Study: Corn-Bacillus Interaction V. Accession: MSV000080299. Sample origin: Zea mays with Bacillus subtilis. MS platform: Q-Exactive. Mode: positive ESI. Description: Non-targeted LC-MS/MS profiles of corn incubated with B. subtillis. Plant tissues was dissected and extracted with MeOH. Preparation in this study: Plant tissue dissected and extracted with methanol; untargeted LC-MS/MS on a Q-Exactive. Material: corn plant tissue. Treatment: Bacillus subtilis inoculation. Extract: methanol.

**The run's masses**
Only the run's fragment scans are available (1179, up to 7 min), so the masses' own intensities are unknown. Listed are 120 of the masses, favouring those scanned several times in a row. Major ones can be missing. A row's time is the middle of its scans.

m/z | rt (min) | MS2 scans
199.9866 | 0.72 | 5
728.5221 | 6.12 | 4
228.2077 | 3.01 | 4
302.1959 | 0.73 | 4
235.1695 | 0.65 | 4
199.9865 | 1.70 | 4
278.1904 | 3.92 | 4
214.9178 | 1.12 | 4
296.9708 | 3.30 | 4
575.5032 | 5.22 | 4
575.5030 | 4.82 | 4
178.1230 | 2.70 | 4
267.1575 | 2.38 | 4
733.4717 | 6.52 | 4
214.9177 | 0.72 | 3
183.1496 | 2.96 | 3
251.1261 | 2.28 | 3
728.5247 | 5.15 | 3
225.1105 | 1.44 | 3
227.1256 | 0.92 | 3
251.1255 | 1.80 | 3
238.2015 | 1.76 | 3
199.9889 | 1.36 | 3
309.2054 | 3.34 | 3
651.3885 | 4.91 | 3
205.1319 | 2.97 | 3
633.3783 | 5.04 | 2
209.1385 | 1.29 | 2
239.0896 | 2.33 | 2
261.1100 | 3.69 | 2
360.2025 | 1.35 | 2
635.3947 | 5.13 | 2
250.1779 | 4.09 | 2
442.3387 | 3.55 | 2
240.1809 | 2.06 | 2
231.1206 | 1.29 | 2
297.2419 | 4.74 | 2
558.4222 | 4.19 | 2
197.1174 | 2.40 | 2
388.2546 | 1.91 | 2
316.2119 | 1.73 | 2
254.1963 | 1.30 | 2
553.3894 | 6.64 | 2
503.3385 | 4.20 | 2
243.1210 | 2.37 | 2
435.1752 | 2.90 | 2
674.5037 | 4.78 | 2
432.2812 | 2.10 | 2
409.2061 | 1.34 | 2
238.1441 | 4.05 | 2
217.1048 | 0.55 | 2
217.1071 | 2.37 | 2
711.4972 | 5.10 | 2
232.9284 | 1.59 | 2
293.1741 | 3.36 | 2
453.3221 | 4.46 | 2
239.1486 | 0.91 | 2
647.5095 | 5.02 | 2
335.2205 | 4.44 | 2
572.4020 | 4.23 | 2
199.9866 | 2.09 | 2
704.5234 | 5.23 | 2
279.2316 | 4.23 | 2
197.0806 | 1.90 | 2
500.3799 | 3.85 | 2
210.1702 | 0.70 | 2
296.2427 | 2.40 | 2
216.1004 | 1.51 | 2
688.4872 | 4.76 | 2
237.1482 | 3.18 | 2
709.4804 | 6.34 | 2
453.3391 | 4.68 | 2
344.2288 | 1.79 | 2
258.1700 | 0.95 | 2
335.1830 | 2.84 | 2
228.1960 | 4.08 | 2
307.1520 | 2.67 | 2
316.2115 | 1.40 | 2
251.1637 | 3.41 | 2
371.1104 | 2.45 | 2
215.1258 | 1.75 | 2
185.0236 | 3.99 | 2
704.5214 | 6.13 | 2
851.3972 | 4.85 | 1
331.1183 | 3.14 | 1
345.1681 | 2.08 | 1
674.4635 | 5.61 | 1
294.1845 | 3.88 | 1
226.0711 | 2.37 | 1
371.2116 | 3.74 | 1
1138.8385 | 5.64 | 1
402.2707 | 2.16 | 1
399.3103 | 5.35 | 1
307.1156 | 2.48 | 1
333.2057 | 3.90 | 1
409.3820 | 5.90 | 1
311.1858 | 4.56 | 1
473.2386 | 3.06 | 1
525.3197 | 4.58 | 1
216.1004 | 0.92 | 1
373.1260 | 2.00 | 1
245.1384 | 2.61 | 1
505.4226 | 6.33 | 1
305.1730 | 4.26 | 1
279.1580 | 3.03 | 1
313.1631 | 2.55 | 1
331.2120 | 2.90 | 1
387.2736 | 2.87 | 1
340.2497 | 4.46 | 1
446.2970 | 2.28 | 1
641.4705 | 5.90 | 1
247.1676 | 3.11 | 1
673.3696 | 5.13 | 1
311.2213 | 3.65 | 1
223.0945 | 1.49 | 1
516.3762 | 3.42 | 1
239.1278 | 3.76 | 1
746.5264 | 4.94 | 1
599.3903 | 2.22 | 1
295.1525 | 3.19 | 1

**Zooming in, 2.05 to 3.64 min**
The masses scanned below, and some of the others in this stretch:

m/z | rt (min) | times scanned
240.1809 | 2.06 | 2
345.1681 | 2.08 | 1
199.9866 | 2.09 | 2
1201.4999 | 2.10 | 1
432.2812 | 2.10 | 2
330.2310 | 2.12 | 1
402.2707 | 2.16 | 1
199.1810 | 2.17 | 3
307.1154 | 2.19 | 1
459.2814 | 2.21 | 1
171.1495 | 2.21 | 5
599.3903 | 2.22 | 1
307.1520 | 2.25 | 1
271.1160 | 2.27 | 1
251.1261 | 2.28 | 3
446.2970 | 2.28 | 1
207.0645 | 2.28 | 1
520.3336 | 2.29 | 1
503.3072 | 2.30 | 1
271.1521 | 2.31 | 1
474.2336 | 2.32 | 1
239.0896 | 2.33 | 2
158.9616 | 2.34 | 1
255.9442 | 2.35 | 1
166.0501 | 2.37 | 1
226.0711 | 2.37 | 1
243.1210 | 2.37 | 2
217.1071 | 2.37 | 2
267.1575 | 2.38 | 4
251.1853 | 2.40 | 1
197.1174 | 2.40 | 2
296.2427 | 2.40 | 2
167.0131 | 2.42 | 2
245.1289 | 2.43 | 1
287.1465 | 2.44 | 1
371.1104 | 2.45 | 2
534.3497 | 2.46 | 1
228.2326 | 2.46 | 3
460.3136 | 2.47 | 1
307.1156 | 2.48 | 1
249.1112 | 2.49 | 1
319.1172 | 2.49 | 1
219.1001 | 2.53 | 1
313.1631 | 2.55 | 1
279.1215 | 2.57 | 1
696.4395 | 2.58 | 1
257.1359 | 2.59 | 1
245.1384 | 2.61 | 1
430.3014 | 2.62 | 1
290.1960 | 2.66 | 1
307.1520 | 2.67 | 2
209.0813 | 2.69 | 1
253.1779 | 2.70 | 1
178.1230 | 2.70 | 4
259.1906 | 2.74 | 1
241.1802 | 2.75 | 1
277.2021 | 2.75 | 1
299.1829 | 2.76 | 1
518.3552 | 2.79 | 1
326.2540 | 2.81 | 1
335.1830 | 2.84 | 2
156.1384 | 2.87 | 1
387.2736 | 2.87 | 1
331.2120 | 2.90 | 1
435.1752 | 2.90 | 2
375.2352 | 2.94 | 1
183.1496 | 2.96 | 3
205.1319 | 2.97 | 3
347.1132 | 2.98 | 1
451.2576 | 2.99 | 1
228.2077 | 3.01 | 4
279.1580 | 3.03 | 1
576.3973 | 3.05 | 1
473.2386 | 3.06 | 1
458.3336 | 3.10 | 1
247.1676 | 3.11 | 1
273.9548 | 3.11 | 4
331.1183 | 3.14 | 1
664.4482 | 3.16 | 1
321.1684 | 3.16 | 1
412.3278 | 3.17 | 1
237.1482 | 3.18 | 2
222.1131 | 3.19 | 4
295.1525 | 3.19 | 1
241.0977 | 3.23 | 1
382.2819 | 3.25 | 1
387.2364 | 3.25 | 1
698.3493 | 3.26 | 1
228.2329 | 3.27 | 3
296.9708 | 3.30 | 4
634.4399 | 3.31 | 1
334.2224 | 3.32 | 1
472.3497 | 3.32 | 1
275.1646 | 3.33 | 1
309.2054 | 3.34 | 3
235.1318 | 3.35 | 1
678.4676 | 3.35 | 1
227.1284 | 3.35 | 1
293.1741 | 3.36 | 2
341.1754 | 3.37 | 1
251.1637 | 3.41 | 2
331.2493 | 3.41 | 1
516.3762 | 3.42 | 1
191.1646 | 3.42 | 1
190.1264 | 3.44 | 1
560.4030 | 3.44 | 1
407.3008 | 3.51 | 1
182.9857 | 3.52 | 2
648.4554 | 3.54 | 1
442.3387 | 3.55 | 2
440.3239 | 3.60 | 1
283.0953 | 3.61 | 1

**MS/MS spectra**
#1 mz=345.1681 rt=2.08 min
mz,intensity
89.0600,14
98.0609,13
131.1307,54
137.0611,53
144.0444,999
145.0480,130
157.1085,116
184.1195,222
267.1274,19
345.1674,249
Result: C16H21N6O3+; most likely C16H20N6O3 as [M+H]+. No structure assigned. Likely class: Indoles and derivatives.
Peak formulas, by exact mass:
- 144.0444 = C9H6NO+
- 157.1085 = C6H13N4O+ (loss of C10H8N2O2)
- 184.1195 = C7H14N5O+ (loss of C9H7NO2)
- 345.1674 = precursor
Candidates for C16H20N6O3 [M+H]+, with the chance of each:
- N=C(NO)C(=N)NCCCCNC(=O)C(=O)c1c[nH]c2ccccc12 (in silico) (0.13)
- N=C(N)NCCCCNC(=O)C(=NO)C(=O)c1c[nH]c2ccccc12 (in silico) (0.06)
- something else (0.81)

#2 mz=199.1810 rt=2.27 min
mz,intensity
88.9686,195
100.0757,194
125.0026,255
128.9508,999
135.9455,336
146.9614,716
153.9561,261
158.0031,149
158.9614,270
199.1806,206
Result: Best ion formula, uncertain: C11H23N2O+. The call may need more than this one scan. Some main peaks are unassigned, so the spectrum may be mixed.

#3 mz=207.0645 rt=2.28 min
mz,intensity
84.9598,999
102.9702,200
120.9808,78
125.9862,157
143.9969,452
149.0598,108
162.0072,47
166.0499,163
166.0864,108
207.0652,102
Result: Probably not a sample metabolite as such: calcium adduct ion, CaC5H15N2O4+.

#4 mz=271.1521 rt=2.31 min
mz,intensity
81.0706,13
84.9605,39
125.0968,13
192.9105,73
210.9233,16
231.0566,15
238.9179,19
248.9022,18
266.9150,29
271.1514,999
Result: Likely inorganic or metal-containing ion.

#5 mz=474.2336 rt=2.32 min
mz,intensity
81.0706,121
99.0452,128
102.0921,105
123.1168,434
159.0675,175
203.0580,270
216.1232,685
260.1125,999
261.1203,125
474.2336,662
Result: Best ion formula, uncertain: C22H36NO10+.
Peak formulas, by exact mass:
- 81.0706 = C6H9+
- 102.0921 = C5H12NO+
- 123.1168 = C9H15+
- 159.0675 = C10H9NO+•
- 203.0580 = C11H9NO3+•
- 216.1232 = C10H18NO4+
- 260.1125 = C11H18NO6+
- 474.2336 = precursor

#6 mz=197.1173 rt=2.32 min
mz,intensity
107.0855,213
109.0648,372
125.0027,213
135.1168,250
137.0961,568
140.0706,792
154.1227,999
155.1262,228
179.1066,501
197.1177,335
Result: C11H17O3+; most likely C11H16O3 as [M+H]+. No structure assigned.

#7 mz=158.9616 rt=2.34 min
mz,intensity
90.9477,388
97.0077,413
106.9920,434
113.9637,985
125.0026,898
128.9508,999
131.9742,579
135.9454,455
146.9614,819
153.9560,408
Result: Likely salt cluster ion.

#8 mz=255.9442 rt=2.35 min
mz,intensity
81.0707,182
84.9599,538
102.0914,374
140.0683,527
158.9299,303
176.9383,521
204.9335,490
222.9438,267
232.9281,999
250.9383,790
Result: Likely inorganic or metal-containing ion.

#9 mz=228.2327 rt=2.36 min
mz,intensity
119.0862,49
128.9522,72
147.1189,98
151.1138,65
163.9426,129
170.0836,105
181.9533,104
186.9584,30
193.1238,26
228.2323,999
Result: Best ion formula, uncertain: C14H30NO+. This scan alone may not settle the call.

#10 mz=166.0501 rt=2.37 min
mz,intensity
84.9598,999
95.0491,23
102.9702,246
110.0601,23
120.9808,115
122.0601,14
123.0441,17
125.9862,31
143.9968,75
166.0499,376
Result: Probably not a sample metabolite as such: calcium adduct ion, CaC2H12N3O3+.

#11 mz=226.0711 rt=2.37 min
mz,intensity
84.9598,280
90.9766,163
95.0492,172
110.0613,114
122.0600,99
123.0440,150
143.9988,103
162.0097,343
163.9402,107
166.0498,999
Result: C10H12NO5+; most likely C10H11NO5 as [M+H]+. No structure assigned. This scan alone may not settle the call.
Peak formulas, by exact mass:
- 95.0492 = C6H7O+ (loss of C4H5NO4)
- 122.0600 = C7H8NO+ (loss of C3H4O4)
- 123.0440 = C7H7O2+ (loss of C3H5NO3)
- 166.0498 = C8H8NO3+ (loss of C2H4O2)

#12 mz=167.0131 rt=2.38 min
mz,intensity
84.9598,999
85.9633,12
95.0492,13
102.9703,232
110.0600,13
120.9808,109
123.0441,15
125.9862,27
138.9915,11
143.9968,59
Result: Likely inorganic or metal-containing ion.

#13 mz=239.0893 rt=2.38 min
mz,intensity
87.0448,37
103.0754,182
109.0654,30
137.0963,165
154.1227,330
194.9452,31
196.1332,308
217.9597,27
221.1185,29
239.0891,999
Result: The ion is C10H16NaO5+. This ion alone may not settle the call.

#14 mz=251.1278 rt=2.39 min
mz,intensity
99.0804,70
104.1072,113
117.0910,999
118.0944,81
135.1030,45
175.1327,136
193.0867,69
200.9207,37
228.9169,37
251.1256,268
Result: Best ion formula, uncertain: C14H19O4+.
Peak formulas, by exact mass:
- 99.0804 = C6H11O+ (loss of C8H8O3)
- 117.0910 = C6H13O2+ (loss of C8H6O2)
- 193.0867 = C11H13O3+ (loss of C3H6O)
- 251.1256 = precursor

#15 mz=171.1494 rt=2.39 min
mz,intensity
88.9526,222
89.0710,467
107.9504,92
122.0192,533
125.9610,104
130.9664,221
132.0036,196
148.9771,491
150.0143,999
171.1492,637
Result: Best ion formula, uncertain: C9H19N2O+. This ion alone may not settle the call. Some main peaks are unassigned, so the spectrum may be mixed.

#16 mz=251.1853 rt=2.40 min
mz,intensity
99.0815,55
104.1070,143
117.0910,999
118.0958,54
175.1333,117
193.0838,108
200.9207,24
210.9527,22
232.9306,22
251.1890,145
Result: Best ion formula, uncertain: C12H27O5+. This scan alone may not settle the call.
Peak formulas, by exact mass:
- 117.0910 = C6H13O2+ (loss of C6H14O3)
- 175.1333 = C9H19O3+ (loss of C3H8O2)
Candidates for C12H26O5 [M+H]+, with the chance of each:
- Tetrapropylene glycol, CC(O)COC(C)COC(C)COC(C)CO (0.11)
- 2,2'-(Oxydimethanediyl)bis(2-ethylpropane-1,3-diol), CCC(CO)(CO)COCC(CC)(CO)CO (0.04)
- 3,6,9,12,15-Pentaoxaheptadecane, CCOCCOCCOCCOCCOCC (0.04)
- something else (0.81)

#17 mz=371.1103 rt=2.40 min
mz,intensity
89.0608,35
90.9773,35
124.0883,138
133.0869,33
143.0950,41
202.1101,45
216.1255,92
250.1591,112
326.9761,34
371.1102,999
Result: The ion is C18H20NaO7+. This scan alone may not settle the call.

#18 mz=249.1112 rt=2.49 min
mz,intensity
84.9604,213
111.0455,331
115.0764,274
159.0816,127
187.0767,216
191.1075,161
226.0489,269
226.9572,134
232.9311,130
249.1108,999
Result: Best ion formula, uncertain: C14H17O4+. The call may need more than this one scan.

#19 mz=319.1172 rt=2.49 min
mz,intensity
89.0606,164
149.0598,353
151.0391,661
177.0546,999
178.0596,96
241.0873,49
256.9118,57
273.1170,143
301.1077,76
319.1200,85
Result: C17H19O6+; most likely C17H18O6 as [M+H]+. No structure assigned.
Peak formulas, by exact mass:
- 89.0606 = C4H9O2+
- 149.0598 = C9H9O2+ (loss of C8H10O4)
- 151.0391 = C8H7O3+ (loss of C9H12O3)
- 177.0546 = C10H9O3+ (loss of C7H10O3)
- 241.0873 = C15H13O3+ (loss of C2H6O3)
- 301.1077 = C17H17O5+ (loss of H2O)
- 319.1200 = precursor
Candidates for C17H18O6 [M+H]+, with the chance of each:
- COc1cc(C(=O)C(CO)c2ccc(O)c(OC)c2)ccc1O (0.41)
- Erone, COc1cc(C(=O)C(CO)Oc2ccccc2OC)ccc1O (0.18)
- COc1ccc(C(=O)C(O)Cc2ccc(O)c(OC)c2)c(O)c1 (0.07)
- COc1ccc(O)c(C(=O)C(CO)c2ccc(OC)c(O)c2)c1 (0.04)
- something else (0.30)

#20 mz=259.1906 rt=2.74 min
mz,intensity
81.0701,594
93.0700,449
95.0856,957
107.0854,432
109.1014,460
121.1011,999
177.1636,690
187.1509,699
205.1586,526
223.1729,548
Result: C14H27O4+; most likely C14H26O4 as [M+H]+. No structure assigned.
Peak formulas, by exact mass:
- 81.0701 = C6H9+ (loss of C8H18O4)
- 93.0700 = C7H9+
- 95.0856 = C7H11+ (loss of C7H16O4)
- 107.0854 = C8H11+
- 109.1014 = C8H13+ (loss of C6H14O4)
- 121.1011 = C9H13+
- 177.1636 = C13H21+
- 205.1586 = C14H21O+ (loss of 3 H2O)

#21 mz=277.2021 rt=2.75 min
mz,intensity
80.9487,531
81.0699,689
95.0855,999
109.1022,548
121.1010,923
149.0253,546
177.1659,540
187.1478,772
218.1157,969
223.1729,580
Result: Tentative formulas, best first: C14H29O5+ 0.29.

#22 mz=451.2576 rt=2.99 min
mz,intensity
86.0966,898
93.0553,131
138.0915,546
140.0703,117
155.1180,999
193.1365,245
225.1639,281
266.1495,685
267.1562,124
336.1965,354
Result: By mass alone: 155.1180 C8H15N2O+, 138.0915 C8H12NO+, 93.0553 C3H9O3+, 86.0966 C5H12N+. Commonly read as 86.0966 (leucine or isoleucine immonium), though other structures fit.

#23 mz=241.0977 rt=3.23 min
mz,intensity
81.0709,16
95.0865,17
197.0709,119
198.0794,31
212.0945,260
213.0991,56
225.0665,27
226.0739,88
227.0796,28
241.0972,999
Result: Formula only (level 4): C14H12N2O2, [M+H]+.
Peak formulas, by exact mass:
- 81.0709 = C6H9+ (loss of C8H4N2O2)
- 197.0709 = C12H9N2O+ (loss of C2H4O)
- 198.0794 = C12H10N2O+•
- 212.0945 = C13H12N2O+•
- 225.0665 = C13H9N2O2+ (loss of CH4)
- 226.0739 = C13H10N2O2+•
- 241.0972 = precursor

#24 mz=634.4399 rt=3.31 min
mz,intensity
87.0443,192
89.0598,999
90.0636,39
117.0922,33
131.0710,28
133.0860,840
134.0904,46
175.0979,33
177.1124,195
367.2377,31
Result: Best ion formula, uncertain: C29H64NO13+.
Peak formulas, by exact mass:
- 87.0443 = C4H7O2+
- 89.0598 = C4H9O2+
- 133.0860 = C6H13O3+
- 177.1124 = C8H17O4+
Candidates for C29H60O13 [M+NH4]+, with the chance of each:
- CC(CO)OCC(C)OCC(C)OCC(C)OCC(C)OCCOCCOCCOCCOCCOCCOCCO (in silico) (0.13)
- CCC(C)COCCOCCOCCOCCOCCOCCOCCOCCOCCOCCOCCOCCO (0.04)
- something else (0.83)

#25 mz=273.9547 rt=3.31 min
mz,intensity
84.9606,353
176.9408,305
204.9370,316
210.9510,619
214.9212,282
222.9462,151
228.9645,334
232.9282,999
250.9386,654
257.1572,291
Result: Likely inorganic or metal-containing ion.

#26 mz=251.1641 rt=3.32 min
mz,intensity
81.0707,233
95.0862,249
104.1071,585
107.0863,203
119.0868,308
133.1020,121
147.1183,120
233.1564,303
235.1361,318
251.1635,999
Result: The ion is C15H23O3+. This scan alone may not settle the call.

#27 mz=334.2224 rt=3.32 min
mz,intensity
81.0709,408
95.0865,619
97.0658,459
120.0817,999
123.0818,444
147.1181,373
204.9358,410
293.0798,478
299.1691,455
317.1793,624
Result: Best ion formula, uncertain: C16H32NO6+. This ion alone may not settle the call.

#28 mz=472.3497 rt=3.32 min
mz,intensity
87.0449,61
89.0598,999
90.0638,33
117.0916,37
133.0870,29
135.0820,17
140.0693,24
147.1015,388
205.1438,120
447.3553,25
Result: C22H50NO9+; most likely C22H46O9 as [M+NH4]+. No structure assigned. Likely class: Organooxygen compounds.
Peak formulas, by exact mass:
- 87.0449 = C4H7O2+
- 89.0598 = C4H9O2+
- 147.1015 = C7H15O3+
- 205.1438 = C10H21O4+
Candidates for C22H46O9 [M+NH4]+, with the chance of each:
- CC(CO)OCC(C)OCC(C)OCC(C)OCC(C)OCC(C)OCCOCCO (in silico) (0.14)
- something else (0.86)

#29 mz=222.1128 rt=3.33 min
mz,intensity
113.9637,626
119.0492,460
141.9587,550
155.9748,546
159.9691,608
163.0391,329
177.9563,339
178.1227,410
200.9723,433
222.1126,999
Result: The ion is C12H16NO3+. This scan alone may not settle the call. Some main peaks are unassigned, so the spectrum may be mixed.

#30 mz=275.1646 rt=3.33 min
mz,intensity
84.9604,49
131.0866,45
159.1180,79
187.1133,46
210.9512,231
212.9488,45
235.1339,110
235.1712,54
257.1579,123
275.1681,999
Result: Unassigned.

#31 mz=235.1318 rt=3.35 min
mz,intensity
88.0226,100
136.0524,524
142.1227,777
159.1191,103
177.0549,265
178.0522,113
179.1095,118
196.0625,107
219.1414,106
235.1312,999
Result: By mass alone: 142.1227 C8H16NO+.

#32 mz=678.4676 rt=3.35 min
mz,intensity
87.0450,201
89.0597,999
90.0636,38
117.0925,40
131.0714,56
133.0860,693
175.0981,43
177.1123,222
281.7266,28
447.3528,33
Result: C31H68NO14+; most likely C31H64O14 as [M+NH4]+. No structure assigned. This scan alone may not settle the call.
Peak formulas, by exact mass:
- 87.0450 = C4H7O2+
- 89.0597 = C4H9O2+
- 133.0860 = C6H13O3+
- 177.1123 = C8H17O4+

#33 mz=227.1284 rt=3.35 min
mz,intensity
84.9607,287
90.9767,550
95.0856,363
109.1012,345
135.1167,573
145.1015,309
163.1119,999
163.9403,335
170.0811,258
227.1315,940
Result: Neutral losses: CH2O2 + H2O to 163.1119, C5H8O4 to 95.0856. By mass alone: 163.1119 C11H15O+, 135.1167 C10H15+, 109.1012 C8H13+, 95.0856 C7H11+.

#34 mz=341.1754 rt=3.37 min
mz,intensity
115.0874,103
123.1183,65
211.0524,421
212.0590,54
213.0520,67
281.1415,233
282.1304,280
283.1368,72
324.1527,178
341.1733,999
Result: By mass alone: 115.0874 C5H11N2O+.

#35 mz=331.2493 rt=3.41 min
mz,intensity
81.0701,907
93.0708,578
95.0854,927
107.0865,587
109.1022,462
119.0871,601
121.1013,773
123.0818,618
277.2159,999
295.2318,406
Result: C18H35O5+; most likely C18H34O5 as [M+H]+. No structure assigned.
Peak formulas, by exact mass:
- 81.0701 = C6H9+
- 93.0708 = C7H9+
- 95.0854 = C7H11+
- 107.0865 = C8H11+
- 109.1022 = C8H13+
- 121.1013 = C9H13+
- 277.2159 = C18H29O2+ (loss of 3 H2O)

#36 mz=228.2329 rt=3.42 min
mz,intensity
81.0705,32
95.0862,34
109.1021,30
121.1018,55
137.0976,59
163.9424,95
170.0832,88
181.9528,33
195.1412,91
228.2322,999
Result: Best ion formula, uncertain: C14H30NO+. This scan alone may not settle the call.

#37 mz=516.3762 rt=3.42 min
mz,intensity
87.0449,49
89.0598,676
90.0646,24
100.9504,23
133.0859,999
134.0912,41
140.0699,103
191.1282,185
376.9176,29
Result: Best ion formula, uncertain: C24H54NO10+. Likely class: Organooxygen compounds.
Peak formulas, by exact mass:
- 87.0449 = C4H7O2+
- 89.0598 = C4H9O2+
- 133.0859 = C6H13O3+
- 191.1282 = C9H19O4+
Candidates for C24H50O10 [M+NH4]+, with the chance of each:
- CC(CO)OCC(C)OCC(C)OCC(C)OCC(C)OCC(C)OCCOCCOCCO (in silico) (0.15)
- something else (0.85)

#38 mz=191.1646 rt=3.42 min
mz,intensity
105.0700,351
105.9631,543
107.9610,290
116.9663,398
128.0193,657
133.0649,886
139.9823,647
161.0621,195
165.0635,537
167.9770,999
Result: No annotation.

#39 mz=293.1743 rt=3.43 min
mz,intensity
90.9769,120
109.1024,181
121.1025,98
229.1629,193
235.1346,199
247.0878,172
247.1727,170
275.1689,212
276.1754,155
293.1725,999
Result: No confident match or formula.

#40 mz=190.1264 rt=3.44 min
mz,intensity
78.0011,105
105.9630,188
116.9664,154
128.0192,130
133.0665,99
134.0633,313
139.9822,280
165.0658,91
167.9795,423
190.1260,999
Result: The ion is C9H20NOS+. This scan alone may not settle the call.

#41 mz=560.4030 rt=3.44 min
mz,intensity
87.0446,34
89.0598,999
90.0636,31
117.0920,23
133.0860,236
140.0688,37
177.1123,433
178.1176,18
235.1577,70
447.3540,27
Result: C26H58NO11+; most likely C26H54O11 as [M+NH4]+. No structure assigned. Likely class: Organooxygen compounds.
Peak formulas, by exact mass:
- 89.0598 = C4H9O2+
- 133.0860 = C6H13O3+
- 177.1123 = C8H17O4+
Candidates for C26H54O11 [M+NH4]+, with the chance of each:
- CC(CO)OCC(C)OCC(C)OCC(C)OCC(C)OCC(C)OCCOCCOCCOCCO (in silico) (0.12)
- CC(O)COC(C)COC(C)COC(C)COC(C)COC(C)COCCOCCOCCOCCO (in silico) (0.04)
- something else (0.84)

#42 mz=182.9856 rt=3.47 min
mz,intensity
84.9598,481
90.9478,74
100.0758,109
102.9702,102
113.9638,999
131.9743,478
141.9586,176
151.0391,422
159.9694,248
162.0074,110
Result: Likely inorganic or metal-containing ion.

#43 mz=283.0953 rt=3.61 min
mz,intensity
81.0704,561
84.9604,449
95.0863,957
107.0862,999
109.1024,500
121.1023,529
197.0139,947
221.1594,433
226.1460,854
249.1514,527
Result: By mass alone: 107.0862 C8H11+, 95.0863 C7H11+, 81.0704 C6H9+.

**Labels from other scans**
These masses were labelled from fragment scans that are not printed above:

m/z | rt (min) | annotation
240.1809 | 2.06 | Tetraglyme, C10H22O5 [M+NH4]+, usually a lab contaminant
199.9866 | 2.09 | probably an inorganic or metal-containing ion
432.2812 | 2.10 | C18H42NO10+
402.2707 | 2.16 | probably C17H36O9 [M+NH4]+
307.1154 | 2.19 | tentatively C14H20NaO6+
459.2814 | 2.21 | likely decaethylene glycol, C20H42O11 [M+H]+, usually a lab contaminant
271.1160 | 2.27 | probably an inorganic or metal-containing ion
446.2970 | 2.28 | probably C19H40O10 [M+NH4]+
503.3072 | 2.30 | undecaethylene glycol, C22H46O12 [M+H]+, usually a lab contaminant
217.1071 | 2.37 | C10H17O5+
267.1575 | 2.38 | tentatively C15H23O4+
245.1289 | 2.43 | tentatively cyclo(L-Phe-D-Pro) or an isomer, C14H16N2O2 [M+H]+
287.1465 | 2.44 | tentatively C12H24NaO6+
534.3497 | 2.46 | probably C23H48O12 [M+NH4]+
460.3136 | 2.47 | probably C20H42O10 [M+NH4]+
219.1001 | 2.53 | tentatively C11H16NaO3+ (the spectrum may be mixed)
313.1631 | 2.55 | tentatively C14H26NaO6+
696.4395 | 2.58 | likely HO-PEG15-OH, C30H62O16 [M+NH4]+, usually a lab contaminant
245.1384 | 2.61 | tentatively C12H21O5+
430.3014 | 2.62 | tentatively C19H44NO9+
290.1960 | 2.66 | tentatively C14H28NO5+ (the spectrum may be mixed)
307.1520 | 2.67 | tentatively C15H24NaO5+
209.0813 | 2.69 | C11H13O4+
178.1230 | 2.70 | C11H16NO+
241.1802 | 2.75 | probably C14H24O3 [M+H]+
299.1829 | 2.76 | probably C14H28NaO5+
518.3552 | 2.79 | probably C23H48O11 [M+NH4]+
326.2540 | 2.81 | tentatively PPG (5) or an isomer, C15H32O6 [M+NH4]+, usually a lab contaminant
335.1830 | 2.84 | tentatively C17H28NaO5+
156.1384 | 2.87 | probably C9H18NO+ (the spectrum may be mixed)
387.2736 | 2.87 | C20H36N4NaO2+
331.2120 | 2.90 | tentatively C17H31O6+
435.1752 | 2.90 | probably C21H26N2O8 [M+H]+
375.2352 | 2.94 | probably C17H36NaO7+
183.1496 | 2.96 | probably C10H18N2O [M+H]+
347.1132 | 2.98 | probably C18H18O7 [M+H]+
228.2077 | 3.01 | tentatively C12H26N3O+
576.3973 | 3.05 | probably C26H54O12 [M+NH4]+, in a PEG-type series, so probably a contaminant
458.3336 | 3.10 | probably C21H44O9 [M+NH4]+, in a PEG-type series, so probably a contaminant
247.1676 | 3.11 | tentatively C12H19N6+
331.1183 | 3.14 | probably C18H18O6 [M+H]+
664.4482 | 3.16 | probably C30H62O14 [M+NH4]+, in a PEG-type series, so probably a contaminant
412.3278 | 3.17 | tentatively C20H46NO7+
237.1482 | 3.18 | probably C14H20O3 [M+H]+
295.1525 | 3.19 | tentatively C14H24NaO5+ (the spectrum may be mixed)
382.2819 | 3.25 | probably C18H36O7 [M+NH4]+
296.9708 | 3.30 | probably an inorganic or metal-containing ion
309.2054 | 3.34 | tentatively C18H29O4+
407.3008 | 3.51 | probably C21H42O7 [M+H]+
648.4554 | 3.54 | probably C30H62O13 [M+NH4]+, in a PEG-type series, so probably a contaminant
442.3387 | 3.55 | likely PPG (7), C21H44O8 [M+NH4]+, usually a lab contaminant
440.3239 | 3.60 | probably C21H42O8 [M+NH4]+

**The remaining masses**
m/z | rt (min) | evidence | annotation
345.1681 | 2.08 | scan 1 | probably C16H20N6O3 [M+H]+
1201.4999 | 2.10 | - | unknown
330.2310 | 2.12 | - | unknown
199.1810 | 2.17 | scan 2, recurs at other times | tentatively C11H23N2O+ (the spectrum may be mixed) (perhaps background, or a peak's tail)
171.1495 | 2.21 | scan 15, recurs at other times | tentatively C9H19N2O+ (the spectrum may be mixed) (perhaps background, or a peak's tail)
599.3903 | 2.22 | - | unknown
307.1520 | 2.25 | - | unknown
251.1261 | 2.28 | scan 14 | tentatively C14H19O4+
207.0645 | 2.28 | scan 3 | probably a calcium adduct ion
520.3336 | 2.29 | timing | probably [M+NH4]+ of the molecule that gives 503.3072 (undecaethylene glycol), usually a lab contaminant
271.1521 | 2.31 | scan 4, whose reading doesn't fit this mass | unknown
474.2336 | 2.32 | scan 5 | tentatively C22H36NO10+
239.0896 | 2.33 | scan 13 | probably C10H16NaO5+
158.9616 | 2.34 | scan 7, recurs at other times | probably a salt cluster ion (perhaps background, or a peak's tail)
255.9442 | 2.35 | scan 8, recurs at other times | probably an inorganic or metal-containing ion (perhaps background, or a peak's tail)
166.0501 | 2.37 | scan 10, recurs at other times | probably a calcium adduct ion (perhaps background, or a peak's tail)
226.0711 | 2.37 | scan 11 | probably C10H11NO5 [M+H]+
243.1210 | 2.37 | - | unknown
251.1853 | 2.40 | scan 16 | tentatively C12H27O5+
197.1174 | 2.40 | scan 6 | probably C11H16O3 [M+H]+
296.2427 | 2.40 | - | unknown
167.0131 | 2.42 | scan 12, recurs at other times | probably an inorganic or metal-containing ion (perhaps background, or a peak's tail)
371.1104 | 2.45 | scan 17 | probably C18H20NaO7+
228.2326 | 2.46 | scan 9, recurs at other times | tentatively C14H30NO+ (perhaps background, or a peak's tail)
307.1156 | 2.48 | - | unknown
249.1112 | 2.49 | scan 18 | tentatively C14H17O4+
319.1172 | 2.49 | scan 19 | probably C17H18O6 [M+H]+
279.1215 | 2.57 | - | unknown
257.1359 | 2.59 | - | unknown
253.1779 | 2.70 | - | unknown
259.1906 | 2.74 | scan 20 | probably C14H26O4 [M+H]+
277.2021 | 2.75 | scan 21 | unknown
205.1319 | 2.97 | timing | probably [M+Na]+ of the molecule that gives 183.1496 (C10H18N2O)
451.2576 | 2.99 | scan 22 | unknown
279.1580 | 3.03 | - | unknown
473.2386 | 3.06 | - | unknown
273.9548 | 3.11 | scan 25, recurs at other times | probably an inorganic or metal-containing ion (perhaps background, or a peak's tail)
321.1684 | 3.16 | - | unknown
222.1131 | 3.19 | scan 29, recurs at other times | probably C12H16NO3+ (the spectrum may be mixed) (perhaps background, or a peak's tail)
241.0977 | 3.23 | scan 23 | probably C14H12N2O2 [M+H]+
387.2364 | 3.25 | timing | probably [M+Na]+ of the molecule that gives 382.2819 (C18H36O7)
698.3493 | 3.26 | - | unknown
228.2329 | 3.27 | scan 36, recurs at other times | tentatively C14H30NO+ (perhaps background, or a peak's tail)
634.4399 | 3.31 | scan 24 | tentatively C29H64NO13+, in a PEG-type series, so probably a contaminant
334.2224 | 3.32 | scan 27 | tentatively C16H32NO6+
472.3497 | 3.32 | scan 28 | probably C22H46O9 [M+NH4]+, in a PEG-type series, so probably a contaminant
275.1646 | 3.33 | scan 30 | unknown
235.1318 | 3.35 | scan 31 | unknown
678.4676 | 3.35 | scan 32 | probably C31H64O14 [M+NH4]+, in a PEG-type series, so probably a contaminant
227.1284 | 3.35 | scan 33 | unknown
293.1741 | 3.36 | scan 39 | unknown
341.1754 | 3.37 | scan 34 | unknown
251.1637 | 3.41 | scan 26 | probably C15H23O3+
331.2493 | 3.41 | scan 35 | probably C18H34O5 [M+H]+
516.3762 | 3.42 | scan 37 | tentatively C24H54NO10+, in a PEG-type series, so probably a contaminant
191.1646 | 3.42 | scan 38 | unknown
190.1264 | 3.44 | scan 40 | probably C9H20NOS+
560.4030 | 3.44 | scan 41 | probably C26H54O11 [M+NH4]+, in a PEG-type series, so probably a contaminant
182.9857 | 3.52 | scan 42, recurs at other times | probably an inorganic or metal-containing ion (perhaps background, or a peak's tail)
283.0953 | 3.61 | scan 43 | unknown

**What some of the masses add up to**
- At 2.30 min, 2 masses probably come from one molecule, undecaethylene glycol (C22H46O12), usually a lab contaminant: 503.3072 [M+H]+ and 520.3336 [M+NH4]+.
- At 2.96 min, 2 masses probably come from one molecule, C10H18N2O: 183.1496 [M+H]+ and 205.1319 [M+Na]+.
- At 3.25 min, 2 masses probably come from one molecule, C18H36O7: 382.2819 [M+NH4]+ and 387.2364 [M+Na]+.